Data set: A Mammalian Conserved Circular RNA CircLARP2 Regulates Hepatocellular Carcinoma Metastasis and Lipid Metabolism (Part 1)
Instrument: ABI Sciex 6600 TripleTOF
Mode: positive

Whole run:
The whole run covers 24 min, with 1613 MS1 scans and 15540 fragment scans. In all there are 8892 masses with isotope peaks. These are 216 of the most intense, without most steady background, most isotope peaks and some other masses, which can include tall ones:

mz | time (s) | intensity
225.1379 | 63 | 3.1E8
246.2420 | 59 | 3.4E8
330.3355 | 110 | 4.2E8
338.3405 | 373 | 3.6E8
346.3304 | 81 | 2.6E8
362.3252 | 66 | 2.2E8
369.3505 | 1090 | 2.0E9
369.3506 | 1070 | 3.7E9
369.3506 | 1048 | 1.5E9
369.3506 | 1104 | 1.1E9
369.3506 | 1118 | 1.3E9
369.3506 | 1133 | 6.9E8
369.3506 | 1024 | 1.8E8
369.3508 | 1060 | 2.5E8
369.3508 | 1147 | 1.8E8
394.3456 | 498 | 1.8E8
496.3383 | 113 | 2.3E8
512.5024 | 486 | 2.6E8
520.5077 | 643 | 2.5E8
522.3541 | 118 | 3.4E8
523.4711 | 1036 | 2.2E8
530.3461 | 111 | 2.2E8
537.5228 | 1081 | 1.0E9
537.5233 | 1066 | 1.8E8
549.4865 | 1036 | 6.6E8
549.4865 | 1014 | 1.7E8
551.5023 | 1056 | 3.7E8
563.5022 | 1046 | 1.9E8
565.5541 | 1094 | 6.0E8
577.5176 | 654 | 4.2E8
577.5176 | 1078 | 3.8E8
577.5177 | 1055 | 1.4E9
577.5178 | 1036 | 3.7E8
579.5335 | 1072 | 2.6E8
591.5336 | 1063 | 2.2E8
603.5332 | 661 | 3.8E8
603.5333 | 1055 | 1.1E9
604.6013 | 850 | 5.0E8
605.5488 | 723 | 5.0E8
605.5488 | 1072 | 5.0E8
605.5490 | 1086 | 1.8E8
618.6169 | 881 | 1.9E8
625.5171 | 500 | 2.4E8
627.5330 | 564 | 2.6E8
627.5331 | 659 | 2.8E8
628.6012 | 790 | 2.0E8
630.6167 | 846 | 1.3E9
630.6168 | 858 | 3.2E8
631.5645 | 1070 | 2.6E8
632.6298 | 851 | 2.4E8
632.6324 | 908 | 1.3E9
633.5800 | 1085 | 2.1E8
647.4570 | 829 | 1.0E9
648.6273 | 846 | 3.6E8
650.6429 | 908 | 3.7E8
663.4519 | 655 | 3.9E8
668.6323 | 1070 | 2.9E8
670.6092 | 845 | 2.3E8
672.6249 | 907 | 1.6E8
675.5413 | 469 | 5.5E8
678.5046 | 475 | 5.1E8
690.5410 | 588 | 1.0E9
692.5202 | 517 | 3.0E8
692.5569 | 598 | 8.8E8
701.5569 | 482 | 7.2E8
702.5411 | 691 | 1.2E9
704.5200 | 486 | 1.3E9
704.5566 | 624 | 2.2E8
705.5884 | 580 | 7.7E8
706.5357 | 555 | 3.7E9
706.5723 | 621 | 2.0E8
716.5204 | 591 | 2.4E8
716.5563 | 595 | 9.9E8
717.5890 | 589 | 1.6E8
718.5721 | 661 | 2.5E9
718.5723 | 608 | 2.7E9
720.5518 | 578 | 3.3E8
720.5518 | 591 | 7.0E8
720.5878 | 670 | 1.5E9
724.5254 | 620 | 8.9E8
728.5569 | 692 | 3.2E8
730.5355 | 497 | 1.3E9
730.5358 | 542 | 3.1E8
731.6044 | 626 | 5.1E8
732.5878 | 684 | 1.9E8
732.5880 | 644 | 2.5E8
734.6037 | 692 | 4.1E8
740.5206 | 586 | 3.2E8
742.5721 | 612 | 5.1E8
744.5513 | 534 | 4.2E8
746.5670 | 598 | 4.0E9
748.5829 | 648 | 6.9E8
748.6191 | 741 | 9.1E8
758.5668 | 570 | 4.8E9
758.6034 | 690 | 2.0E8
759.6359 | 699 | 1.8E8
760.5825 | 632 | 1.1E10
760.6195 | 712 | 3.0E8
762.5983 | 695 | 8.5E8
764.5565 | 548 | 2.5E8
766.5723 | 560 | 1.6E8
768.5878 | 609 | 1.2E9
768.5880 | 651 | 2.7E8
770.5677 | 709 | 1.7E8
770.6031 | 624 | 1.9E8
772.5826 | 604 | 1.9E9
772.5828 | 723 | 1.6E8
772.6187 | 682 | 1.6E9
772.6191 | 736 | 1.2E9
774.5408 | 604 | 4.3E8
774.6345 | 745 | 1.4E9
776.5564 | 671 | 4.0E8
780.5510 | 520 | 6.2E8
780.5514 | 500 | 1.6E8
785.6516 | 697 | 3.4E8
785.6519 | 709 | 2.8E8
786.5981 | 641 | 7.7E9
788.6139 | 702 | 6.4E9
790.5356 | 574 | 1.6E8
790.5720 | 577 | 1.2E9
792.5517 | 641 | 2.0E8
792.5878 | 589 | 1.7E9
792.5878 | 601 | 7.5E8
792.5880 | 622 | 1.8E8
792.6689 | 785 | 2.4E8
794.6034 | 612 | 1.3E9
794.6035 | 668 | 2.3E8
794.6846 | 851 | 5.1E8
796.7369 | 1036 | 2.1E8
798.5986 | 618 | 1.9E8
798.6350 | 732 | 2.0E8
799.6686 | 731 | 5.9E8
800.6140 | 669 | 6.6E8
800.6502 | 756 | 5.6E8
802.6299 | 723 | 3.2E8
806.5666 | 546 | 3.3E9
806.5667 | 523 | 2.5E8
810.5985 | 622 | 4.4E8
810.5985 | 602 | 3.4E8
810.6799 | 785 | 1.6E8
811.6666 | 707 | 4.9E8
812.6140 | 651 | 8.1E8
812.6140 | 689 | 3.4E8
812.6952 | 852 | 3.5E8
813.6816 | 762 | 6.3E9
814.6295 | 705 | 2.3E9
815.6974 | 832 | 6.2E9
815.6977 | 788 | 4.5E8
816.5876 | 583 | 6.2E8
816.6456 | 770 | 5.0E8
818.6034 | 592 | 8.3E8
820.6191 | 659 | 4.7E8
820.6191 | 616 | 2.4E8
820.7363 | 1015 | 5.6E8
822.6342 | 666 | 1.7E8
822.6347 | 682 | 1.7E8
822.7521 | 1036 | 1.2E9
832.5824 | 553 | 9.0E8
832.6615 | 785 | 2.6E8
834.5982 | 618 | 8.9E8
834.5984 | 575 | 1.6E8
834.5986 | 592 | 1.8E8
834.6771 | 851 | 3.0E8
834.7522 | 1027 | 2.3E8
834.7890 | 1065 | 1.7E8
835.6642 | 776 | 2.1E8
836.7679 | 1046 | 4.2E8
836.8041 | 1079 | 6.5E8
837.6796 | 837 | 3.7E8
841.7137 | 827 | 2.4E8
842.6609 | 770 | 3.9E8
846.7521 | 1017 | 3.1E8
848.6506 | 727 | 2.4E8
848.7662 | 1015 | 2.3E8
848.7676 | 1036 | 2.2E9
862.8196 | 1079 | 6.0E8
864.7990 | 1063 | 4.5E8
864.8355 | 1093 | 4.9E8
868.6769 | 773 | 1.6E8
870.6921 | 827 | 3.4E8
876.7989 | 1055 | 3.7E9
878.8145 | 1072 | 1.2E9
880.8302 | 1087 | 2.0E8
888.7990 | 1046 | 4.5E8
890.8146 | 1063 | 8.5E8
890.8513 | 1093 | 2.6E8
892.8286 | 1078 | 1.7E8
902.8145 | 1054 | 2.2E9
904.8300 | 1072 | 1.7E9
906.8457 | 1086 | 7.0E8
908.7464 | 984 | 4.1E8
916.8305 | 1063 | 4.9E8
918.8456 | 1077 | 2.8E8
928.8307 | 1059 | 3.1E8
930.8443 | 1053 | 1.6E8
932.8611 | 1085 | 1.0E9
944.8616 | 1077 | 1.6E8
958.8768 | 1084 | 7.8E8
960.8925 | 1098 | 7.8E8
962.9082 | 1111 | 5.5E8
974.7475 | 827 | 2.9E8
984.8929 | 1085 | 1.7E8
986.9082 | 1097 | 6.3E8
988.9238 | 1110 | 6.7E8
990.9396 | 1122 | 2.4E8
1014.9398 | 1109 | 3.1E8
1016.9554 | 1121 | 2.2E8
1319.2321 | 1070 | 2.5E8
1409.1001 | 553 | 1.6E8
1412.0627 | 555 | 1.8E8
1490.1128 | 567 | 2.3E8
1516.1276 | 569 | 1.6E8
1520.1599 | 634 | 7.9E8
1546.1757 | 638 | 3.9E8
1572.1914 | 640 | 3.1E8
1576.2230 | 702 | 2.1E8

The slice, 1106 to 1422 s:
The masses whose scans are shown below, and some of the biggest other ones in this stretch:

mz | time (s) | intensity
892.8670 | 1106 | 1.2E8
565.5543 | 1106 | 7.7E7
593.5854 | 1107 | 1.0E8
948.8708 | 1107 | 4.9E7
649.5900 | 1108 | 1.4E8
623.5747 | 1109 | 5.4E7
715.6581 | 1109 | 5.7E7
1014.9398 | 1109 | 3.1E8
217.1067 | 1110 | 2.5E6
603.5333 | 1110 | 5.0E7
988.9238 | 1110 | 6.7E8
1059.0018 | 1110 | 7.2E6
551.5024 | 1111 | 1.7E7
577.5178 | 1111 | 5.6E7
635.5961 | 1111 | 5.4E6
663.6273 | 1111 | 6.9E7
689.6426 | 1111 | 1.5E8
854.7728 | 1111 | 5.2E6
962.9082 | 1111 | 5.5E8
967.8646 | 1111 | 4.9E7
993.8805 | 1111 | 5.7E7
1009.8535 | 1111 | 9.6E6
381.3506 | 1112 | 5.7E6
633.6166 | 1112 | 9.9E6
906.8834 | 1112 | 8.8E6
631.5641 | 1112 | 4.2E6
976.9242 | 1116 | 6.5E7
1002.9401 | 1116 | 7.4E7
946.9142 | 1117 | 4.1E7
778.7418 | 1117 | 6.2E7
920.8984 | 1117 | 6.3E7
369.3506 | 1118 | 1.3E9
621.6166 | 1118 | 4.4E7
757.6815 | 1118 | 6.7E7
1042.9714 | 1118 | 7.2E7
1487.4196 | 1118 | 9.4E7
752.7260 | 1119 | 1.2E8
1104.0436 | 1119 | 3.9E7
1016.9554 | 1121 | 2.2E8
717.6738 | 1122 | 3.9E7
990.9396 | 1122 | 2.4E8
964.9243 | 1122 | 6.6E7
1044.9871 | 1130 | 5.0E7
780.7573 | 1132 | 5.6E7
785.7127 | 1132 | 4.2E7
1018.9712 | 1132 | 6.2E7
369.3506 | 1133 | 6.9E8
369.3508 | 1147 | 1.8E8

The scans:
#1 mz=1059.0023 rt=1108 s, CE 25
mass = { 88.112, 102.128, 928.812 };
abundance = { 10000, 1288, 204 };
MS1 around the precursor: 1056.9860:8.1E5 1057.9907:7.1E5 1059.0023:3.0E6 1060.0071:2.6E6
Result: Best ion formula, uncertain: C68H132NO6+.

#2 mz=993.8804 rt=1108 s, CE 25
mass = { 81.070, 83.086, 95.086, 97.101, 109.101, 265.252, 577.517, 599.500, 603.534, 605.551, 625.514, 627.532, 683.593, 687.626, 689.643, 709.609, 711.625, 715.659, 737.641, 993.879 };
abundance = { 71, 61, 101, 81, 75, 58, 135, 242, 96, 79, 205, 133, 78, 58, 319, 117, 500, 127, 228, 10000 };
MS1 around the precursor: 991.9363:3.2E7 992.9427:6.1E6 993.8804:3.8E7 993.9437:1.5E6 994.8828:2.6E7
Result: Ion C63H118NaO6+, likely [M+Na]+ of C63H118O6; structure open. Likely class: Glycerolipids.
Peak assignments:
- 81.070 C6H9+
- 83.086 C6H11+
- 95.086 C7H11+
- 97.101 C7H13+
- 109.101 C8H13+
- 265.252 C18H33O+
- 577.517 C35H70NaO4+
- 599.500 C37H68NaO4+
- 605.551 C39H73O4+
- 627.532 C39H72NaO4+
- 683.593 C43H80NaO4+
- 687.626 C43H84NaO4+
- 709.609 C45H82NaO4+
- 711.625 C45H84NaO4+
- 737.641 C47H86NaO4+
- 993.879 precursor

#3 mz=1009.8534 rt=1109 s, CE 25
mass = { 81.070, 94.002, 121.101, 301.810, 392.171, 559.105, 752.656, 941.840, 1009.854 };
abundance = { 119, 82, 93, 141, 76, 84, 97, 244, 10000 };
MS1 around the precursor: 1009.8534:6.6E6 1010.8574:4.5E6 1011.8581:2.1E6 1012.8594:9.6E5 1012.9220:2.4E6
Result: Elutes with scan 2, and the two masses fit one molecule, C63H118O6, as [M+Na]+ there and [M+K]+ here. The ion is then C63H118KO6+.

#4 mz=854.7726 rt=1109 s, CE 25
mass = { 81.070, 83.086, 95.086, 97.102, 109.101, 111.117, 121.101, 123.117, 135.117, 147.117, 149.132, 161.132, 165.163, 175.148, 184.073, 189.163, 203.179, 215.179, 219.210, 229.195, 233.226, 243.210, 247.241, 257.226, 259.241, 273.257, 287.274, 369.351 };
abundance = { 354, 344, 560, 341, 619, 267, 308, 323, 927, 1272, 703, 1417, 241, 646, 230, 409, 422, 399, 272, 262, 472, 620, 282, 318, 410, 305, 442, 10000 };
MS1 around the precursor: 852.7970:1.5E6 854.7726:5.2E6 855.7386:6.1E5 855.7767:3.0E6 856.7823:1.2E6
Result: A weak lead: CE 32:6, C59H96O2, [M+NH4]+.
Peak assignments:
- 95.086 C7H11+
- 109.101 C8H13+
- 135.117 C10H15+
- 147.117 C11H15+
- 149.132 C11H17+
- 161.132 C12H17+
- 175.148 C13H19+
- 189.163 C14H21+
- 203.179 C15H23+
- 233.226 C17H29+
- 243.210 C18H27+
- 259.241 C19H31+
- 287.274 C21H35+
- 369.351 C27H45+

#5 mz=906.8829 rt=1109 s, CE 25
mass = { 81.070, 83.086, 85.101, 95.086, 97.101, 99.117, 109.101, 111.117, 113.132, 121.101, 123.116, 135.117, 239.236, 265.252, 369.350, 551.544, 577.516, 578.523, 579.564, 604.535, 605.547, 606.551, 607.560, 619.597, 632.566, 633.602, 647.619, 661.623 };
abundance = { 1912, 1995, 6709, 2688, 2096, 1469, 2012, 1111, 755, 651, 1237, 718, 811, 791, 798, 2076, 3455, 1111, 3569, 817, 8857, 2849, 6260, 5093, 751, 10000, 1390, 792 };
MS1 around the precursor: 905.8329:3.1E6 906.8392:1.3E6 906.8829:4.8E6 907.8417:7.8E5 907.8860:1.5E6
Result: Low-mass fragments fit 135.117 C10H15+, 123.116 C9H15+, 121.101 C9H13+, 113.132 C8H17+, 111.117 C8H15+, 109.101 C8H13+, 99.117 C7H15+, 97.101 C7H13+, 95.086 C7H11+, 85.101 C6H13+, 83.086 C6H11+, 81.070 C6H9+.

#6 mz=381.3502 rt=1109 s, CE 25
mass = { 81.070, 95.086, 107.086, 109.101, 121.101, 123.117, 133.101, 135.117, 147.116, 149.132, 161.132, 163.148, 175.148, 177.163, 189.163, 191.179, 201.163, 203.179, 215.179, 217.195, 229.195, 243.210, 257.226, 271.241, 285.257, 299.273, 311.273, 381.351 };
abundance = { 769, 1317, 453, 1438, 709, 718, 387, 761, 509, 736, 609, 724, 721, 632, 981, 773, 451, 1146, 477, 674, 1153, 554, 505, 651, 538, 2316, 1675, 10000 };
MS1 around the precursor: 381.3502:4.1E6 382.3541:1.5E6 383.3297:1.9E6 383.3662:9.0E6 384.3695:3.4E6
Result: Composition C28H45+; not identified further.
Peak assignments:
- 81.070 C6H9+
- 95.086 C7H11+
- 107.086 C8H11+
- 109.101 C8H13+
- 121.101 C9H13+
- 123.117 C9H15+
- 133.101 C10H13+
- 135.117 C10H15+
- 147.116 C11H15+
- 149.132 C11H17+
- 161.132 C12H17+
- 163.148 C12H19+
- 175.148 C13H19+
- 177.163 C13H21+
- 189.163 C14H21+
- 191.179 C14H23+
- 201.163 C15H21+
- 203.179 C15H23+
- 215.179 C16H23+
- 217.195 C16H25+
- 229.195 C17H25+
- 243.210 C18H27+
- 257.226 C19H29+
- 299.273 C22H35+
- 311.273 C23H35+
- 381.351 precursor

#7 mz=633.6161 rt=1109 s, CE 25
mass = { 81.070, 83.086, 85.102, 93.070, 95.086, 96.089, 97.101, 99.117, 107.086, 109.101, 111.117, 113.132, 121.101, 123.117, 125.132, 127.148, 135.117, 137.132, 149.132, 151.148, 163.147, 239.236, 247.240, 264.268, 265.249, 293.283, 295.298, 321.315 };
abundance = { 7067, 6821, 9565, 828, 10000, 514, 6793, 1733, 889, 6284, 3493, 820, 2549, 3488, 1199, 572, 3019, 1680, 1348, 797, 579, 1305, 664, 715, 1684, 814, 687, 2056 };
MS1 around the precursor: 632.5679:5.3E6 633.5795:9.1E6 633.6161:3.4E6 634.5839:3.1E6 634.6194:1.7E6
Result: Tentative formulas, best first: C42H81O3+ 0.91. If right, neutral C42H80O3, [M+H]+. If C42H81O3+: fragment formulas: 321.315 C22H41O+, 293.283 C20H37O+, 239.236 C16H31O+, 163.147 C12H19+, 151.148 C11H19+, 149.132 C11H17+, 137.132 C10H17+, 135.117 C10H15+, 127.148 C9H19+, 125.132 C9H17+, 123.117 C9H15+, 121.101 C9H13+, 113.132 C8H17+, 111.117 C8H15+, 109.101 C8H13+, 107.086 C8H11+, 99.117 C7H15+, 97.101 C7H13+, 95.086 C7H11+, 93.070 C7H9+, 85.102 C6H13+, 83.086 C6H11+, 81.070 C6H9+. The spectrum may be mixed.

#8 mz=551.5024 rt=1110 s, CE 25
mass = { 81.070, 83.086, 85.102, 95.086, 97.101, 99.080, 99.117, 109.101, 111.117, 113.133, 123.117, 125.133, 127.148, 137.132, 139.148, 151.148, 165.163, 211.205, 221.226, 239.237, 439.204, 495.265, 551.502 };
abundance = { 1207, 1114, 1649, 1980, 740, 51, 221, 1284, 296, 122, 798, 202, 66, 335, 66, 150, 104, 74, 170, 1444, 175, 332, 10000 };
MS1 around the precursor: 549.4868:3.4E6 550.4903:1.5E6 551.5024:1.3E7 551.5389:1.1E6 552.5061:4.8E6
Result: Composition C35H67O4+; not identified further. Likely class: Glycerolipids.
Peak assignments:
- 81.070 C6H9+
- 83.086 C6H11+
- 85.102 C6H13+
- 95.086 C7H11+
- 97.101 C7H13+
- 99.117 C7H15+
- 109.101 C8H13+
- 111.117 C8H15+
- 113.133 C8H17+
- 123.117 C9H15+
- 125.133 C9H17+
- 137.132 C10H17+
- 151.148 C11H19+
- 165.163 C12H21+
- 221.226 C16H29+
- 239.237 C16H31O+
- 551.502 precursor

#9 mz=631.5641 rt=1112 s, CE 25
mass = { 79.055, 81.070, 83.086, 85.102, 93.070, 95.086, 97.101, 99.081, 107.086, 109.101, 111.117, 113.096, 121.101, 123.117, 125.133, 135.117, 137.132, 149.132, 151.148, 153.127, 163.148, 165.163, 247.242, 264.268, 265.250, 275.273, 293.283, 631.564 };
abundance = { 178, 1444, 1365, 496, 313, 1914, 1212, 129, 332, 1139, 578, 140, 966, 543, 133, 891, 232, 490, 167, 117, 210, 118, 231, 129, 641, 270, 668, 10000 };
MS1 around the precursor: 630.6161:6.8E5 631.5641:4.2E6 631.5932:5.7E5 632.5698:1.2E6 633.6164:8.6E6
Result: Composition C41H75O4+; not identified further.
Peak assignments:
- 79.055 C6H7+
- 81.070 C6H9+
- 83.086 C6H11+
- 85.102 C6H13+
- 93.070 C7H9+
- 95.086 C7H11+
- 97.101 C7H13+
- 99.081 C6H11O+
- 107.086 C8H11+
- 109.101 C8H13+
- 111.117 C8H15+
- 113.096 C7H13O+
- 121.101 C9H13+
- 123.117 C9H15+
- 125.133 C9H17+
- 135.117 C10H15+
- 137.132 C10H17+
- 149.132 C11H17+
- 151.148 C11H19+
- 153.127 C10H17O+
- 163.148 C12H19+
- 165.163 C12H21+
- 247.242 C18H31+
- 275.273 C20H35+
- 631.564 precursor

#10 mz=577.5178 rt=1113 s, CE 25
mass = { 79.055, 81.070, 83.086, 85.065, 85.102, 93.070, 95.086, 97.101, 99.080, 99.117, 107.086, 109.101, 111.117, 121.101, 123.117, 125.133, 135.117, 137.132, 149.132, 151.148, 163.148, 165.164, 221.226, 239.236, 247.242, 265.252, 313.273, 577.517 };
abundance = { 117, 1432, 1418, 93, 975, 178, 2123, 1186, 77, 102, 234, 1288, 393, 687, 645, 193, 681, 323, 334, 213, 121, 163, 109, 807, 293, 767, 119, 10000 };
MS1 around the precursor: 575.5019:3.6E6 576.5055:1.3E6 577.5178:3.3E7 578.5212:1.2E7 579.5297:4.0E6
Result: Composition C37H69O4+; not identified further.
Peak assignments:
- 79.055 C6H7+
- 81.070 C6H9+
- 83.086 C6H11+
- 85.065 C5H9O+
- 85.102 C6H13+
- 93.070 C7H9+
- 95.086 C7H11+
- 97.101 C7H13+
- 99.117 C7H15+
- 107.086 C8H11+
- 109.101 C8H13+
- 111.117 C8H15+
- 121.101 C9H13+
- 123.117 C9H15+
- 125.133 C9H17+
- 135.117 C10H15+
- 137.132 C10H17+
- 149.132 C11H17+
- 151.148 C11H19+
- 163.148 C12H19+
- 165.164 C12H21+
- 221.226 C16H29+
- 239.236 C16H31O+
- 247.242 C18H31+
- 265.252 C18H33O+
- 577.517 precursor

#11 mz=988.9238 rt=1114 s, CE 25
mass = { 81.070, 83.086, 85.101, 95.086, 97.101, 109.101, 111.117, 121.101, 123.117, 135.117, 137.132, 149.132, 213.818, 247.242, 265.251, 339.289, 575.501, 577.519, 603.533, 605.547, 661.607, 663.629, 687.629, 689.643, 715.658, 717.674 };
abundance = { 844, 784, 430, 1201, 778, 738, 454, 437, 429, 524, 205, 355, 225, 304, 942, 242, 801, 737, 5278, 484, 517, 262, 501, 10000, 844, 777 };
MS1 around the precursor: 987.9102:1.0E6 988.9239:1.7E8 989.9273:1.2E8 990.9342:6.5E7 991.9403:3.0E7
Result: Elutes with scan 2, and the two masses fit one molecule, C63H118O6, as [M+Na]+ there and [M+NH4]+ here. Level 3: TG 60:2 | C63H118O6 | [M+NH4]+.
Peak assignments:
- 81.070 C6H9+
- 83.086 C6H11+
- 85.101 C6H13+
- 95.086 C7H11+
- 97.101 C7H13+
- 109.101 C8H13+
- 111.117 C8H15+
- 121.101 C9H13+
- 123.117 C9H15+
- 135.117 C10H15+
- 577.519 C37H69O4+
- 603.533 C39H71O4+
- 687.629 C45H83O4+
- 689.643 C45H85O4+
- 717.674 C47H89O4+

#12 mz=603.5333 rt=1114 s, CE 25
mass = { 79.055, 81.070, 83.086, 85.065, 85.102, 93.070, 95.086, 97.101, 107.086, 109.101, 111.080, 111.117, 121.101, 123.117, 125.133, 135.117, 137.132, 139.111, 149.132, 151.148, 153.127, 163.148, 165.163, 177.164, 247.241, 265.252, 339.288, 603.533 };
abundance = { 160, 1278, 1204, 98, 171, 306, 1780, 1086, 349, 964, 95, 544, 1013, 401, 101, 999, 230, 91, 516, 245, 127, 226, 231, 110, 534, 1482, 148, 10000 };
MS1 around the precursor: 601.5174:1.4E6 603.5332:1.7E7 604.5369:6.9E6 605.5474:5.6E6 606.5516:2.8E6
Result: Composition C39H71O4+; not identified further.
Peak assignments:
- 79.055 C6H7+
- 81.070 C6H9+
- 83.086 C6H11+
- 85.065 C5H9O+
- 85.102 C6H13+
- 93.070 C7H9+
- 95.086 C7H11+
- 97.101 C7H13+
- 107.086 C8H11+
- 109.101 C8H13+
- 111.080 C7H11O+
- 111.117 C8H15+
- 121.101 C9H13+
- 123.117 C9H15+
- 125.133 C9H17+
- 135.117 C10H15+
- 137.132 C10H17+
- 139.111 C9H15O+
- 149.132 C11H17+
- 151.148 C11H19+
- 153.127 C10H17O+
- 163.148 C12H19+
- 165.163 C12H21+
- 177.164 C13H21+
- 247.241 C18H31+
- 265.252 C18H33O+
- 339.288 C21H39O3+
- 603.533 precursor

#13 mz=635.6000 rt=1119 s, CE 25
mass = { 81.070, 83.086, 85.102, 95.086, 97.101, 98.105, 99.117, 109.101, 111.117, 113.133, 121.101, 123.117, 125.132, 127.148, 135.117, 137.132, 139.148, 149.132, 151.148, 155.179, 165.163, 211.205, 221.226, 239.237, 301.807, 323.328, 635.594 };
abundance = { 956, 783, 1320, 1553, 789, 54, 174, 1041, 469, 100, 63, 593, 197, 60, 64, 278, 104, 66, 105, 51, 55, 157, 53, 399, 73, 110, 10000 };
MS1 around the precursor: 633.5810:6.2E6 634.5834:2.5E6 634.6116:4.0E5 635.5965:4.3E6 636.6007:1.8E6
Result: Low-mass fragments fit 151.148 C11H19+, 139.148 C10H19+, 137.132 C10H17+, 125.132 C9H17+, 123.117 C9H15+, 113.133 C8H17+, 111.117 C8H15+, 109.101 C8H13+, 99.117 C7H15+, 97.101 C7H13+, 95.086 C7H11+, 85.102 C6H13+, 83.086 C6H11+, 81.070 C6H9+.

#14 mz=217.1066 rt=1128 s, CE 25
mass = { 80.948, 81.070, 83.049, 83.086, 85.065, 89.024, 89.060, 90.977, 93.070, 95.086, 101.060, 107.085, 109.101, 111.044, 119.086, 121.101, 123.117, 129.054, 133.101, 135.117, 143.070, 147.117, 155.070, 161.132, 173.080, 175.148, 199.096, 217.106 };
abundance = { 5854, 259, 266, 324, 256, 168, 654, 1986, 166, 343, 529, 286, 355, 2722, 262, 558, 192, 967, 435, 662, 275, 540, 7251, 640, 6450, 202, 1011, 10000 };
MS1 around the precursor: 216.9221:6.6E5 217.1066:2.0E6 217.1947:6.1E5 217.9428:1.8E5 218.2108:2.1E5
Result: Ion C10H17O5+, likely [M+H]+ of C10H16O5; structure open.
Peak assignments:
- 83.086 C6H11+
- 89.060 C4H9O2+
- 95.086 C7H11+
- 101.060 C5H9O2+
- 109.101 C8H13+
- 111.044 C6H7O2+
- 121.101 C9H13+
- 129.054 C6H9O3+
- 155.070 C8H11O3+
- 173.080 C8H13O4+
- 199.096 C10H15O4+
- 217.106 precursor
Chance of each structure:
- Lactone G (AA-DEG), O=C1CCCCC(=O)OCCOCCO1 as [M+H]+: 0.29
- bis(2-hydroxyethyl) hexanedioate, O=C(CCCCC(=O)OCCO)OCCO as [M+H-H2O]+: 0.05
- none of these: 0.66

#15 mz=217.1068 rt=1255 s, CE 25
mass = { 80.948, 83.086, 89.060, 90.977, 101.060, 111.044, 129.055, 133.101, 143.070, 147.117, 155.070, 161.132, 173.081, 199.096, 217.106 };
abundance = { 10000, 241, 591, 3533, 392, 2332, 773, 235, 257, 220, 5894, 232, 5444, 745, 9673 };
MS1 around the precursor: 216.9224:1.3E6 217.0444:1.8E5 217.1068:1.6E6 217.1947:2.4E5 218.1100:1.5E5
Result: Ion C10H17O5+, likely [M+H]+ of C10H16O5; structure open. The spectrum may be mixed.
Peak assignments:
- 89.060 C4H9O2+
- 111.044 C6H7O2+
- 129.055 C6H9O3+
- 155.070 C8H11O3+
- 173.081 C8H13O4+
- 199.096 C10H15O4+
- 217.106 precursor
Chance of each structure:
- Lactone G (AA-DEG), O=C1CCCCC(=O)OCCOCCO1 as [M+H]+: 0.29
- bis(2-hydroxyethyl) hexanedioate, O=C(CCCCC(=O)OCCO)OCCO as [M+H-H2O]+: 0.05
- none of these: 0.66

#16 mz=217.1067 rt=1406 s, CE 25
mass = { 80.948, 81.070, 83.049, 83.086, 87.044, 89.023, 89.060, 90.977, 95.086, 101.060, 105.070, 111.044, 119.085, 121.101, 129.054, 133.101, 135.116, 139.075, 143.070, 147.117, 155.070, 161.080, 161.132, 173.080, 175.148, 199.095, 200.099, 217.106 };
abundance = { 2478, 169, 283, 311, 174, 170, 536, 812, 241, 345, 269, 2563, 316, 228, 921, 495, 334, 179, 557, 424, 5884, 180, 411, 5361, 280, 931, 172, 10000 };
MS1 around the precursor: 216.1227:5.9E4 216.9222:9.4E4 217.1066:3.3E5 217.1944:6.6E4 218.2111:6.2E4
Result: Composition C10H17O5+; not identified further.
Peak assignments:
- 83.049 C5H7O+
- 83.086 C6H11+
- 89.060 C4H9O2+
- 95.086 C7H11+
- 101.060 C5H9O2+
- 105.070 C8H9+
- 111.044 C6H7O2+
- 119.085 C9H11+
- 129.054 C6H9O3+
- 143.070 C7H11O3+
- 155.070 C8H11O3+
- 173.080 C8H13O4+
- 217.106 precursor

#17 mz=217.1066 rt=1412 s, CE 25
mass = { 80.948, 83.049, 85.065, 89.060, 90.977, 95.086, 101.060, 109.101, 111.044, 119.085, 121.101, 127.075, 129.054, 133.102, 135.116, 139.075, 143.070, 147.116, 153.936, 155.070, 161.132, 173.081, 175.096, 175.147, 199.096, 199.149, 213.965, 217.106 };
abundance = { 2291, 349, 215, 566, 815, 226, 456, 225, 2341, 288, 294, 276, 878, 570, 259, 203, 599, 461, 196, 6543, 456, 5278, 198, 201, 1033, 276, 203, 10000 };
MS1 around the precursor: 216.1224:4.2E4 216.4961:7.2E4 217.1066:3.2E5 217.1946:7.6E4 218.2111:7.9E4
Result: Composition C10H17O5+; not identified further.
Peak assignments:
- 83.049 C5H7O+
- 89.060 C4H9O2+
- 101.060 C5H9O2+
- 111.044 C6H7O2+
- 119.085 C9H11+
- 121.101 C9H13+
- 127.075 C7H11O2+
- 129.054 C6H9O3+
- 143.070 C7H11O3+
- 155.070 C8H11O3+
- 173.081 C8H13O4+
- 199.096 C10H15O4+
- 217.106 precursor

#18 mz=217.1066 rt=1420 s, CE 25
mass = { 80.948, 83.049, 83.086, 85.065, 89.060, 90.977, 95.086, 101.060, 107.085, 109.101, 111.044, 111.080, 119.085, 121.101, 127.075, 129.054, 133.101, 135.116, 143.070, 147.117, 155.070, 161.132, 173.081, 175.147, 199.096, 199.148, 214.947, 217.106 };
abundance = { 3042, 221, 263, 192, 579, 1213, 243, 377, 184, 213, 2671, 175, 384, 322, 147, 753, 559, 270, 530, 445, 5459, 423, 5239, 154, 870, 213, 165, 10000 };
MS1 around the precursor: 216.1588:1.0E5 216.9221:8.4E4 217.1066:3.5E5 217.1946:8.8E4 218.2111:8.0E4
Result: Ion C10H17O5+, likely [M+H]+ of C10H16O5; structure open.
Peak assignments:
- 83.049 C5H7O+
- 83.086 C6H11+
- 89.060 C4H9O2+
- 95.086 C7H11+
- 101.060 C5H9O2+
- 111.044 C6H7O2+
- 119.085 C9H11+
- 121.101 C9H13+
- 129.054 C6H9O3+
- 143.070 C7H11O3+
- 155.070 C8H11O3+
- 173.081 C8H13O4+
- 217.106 precursor
Chance of each structure:
- Lactone G (AA-DEG), O=C1CCCCC(=O)OCCOCCO1 as [M+H]+: 0.29
- bis(2-hydroxyethyl) hexanedioate, O=C(CCCCC(=O)OCCO)OCCO as [M+H-H2O]+: 0.05
- none of these: 0.66

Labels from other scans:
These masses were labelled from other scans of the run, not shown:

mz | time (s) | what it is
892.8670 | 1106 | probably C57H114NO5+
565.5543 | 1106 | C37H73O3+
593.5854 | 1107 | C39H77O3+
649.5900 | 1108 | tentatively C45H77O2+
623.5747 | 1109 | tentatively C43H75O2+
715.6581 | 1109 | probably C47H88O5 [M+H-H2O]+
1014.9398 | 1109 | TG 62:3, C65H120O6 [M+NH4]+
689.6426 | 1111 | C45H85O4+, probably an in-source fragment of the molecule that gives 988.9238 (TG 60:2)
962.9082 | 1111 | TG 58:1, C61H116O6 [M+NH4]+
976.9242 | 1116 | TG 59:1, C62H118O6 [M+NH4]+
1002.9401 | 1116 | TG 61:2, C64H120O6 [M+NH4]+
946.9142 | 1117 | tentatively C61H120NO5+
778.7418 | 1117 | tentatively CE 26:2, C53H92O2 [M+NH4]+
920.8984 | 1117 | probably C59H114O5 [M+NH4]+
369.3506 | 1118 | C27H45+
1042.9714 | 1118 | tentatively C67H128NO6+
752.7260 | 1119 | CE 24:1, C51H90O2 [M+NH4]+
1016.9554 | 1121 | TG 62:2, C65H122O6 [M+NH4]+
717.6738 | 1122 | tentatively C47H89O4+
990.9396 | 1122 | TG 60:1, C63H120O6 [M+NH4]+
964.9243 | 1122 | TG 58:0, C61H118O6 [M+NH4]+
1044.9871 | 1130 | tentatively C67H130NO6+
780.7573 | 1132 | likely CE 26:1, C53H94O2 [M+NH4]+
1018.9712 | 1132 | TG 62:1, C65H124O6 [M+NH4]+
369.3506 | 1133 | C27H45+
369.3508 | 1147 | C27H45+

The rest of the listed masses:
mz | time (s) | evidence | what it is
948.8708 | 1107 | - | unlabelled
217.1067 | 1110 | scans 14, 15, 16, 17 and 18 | probably C10H16O5 [M+H]+
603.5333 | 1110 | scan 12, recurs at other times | C39H71O4+ (perhaps background, or a peak's tail)
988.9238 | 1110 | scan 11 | TG 60:2, C63H118O6 [M+NH4]+
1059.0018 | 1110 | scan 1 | tentatively C68H132NO6+
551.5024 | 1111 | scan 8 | C35H67O4+
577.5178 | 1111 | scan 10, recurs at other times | C37H69O4+ (perhaps background, or a peak's tail)
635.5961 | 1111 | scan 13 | unlabelled
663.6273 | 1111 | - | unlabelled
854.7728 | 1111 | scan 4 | tentatively CE 32:6, C59H96O2 [M+NH4]+
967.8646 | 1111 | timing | probably [M+Na]+ of the molecule that gives 962.9082 (TG 58:1)
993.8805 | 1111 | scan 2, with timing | probably [M+Na]+ of the molecule that gives 988.9238 (TG 60:2)
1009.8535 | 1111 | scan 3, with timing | probably [M+K]+ of the molecule that gives 988.9238 (TG 60:2)
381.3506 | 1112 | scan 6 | C28H45+
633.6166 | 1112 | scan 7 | unlabelled
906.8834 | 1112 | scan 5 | unlabelled
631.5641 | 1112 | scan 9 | C41H75O4+
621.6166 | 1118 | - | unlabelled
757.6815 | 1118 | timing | probably [M+Na]+ of the molecule that gives 752.7260 (CE 24:1)
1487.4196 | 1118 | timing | probably [2M+NH4]+ of the molecule that gives 752.7260 (CE 24:1)
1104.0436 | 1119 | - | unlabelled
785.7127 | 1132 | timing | probably [M+Na]+ of the molecule that gives 780.7573 (likely CE 26:1)

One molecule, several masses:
- At 1110 s, 4 masses probably come from one molecule, TG 60:2 (C63H118O6): 988.9238 [M+NH4]+, 993.8805 [M+Na]+, 1009.8535 [M+K]+ and 689.6426 fragment.
- At 1111 s, 2 masses probably come from one molecule, TG 58:1 (C61H116O6): 962.9082 [M+NH4]+ and 967.8646 [M+Na]+.
- At 1119 s, 3 masses probably come from one molecule, CE 24:1 (C51H90O2): 752.7260 [M+NH4]+, 757.6815 [M+Na]+ and 1487.4196 [2M+NH4]+.
- At 1132 s, 2 masses probably come from one molecule, likely CE 26:1 (C53H94O2): 780.7573 [M+NH4]+ and 785.7127 [M+Na]+.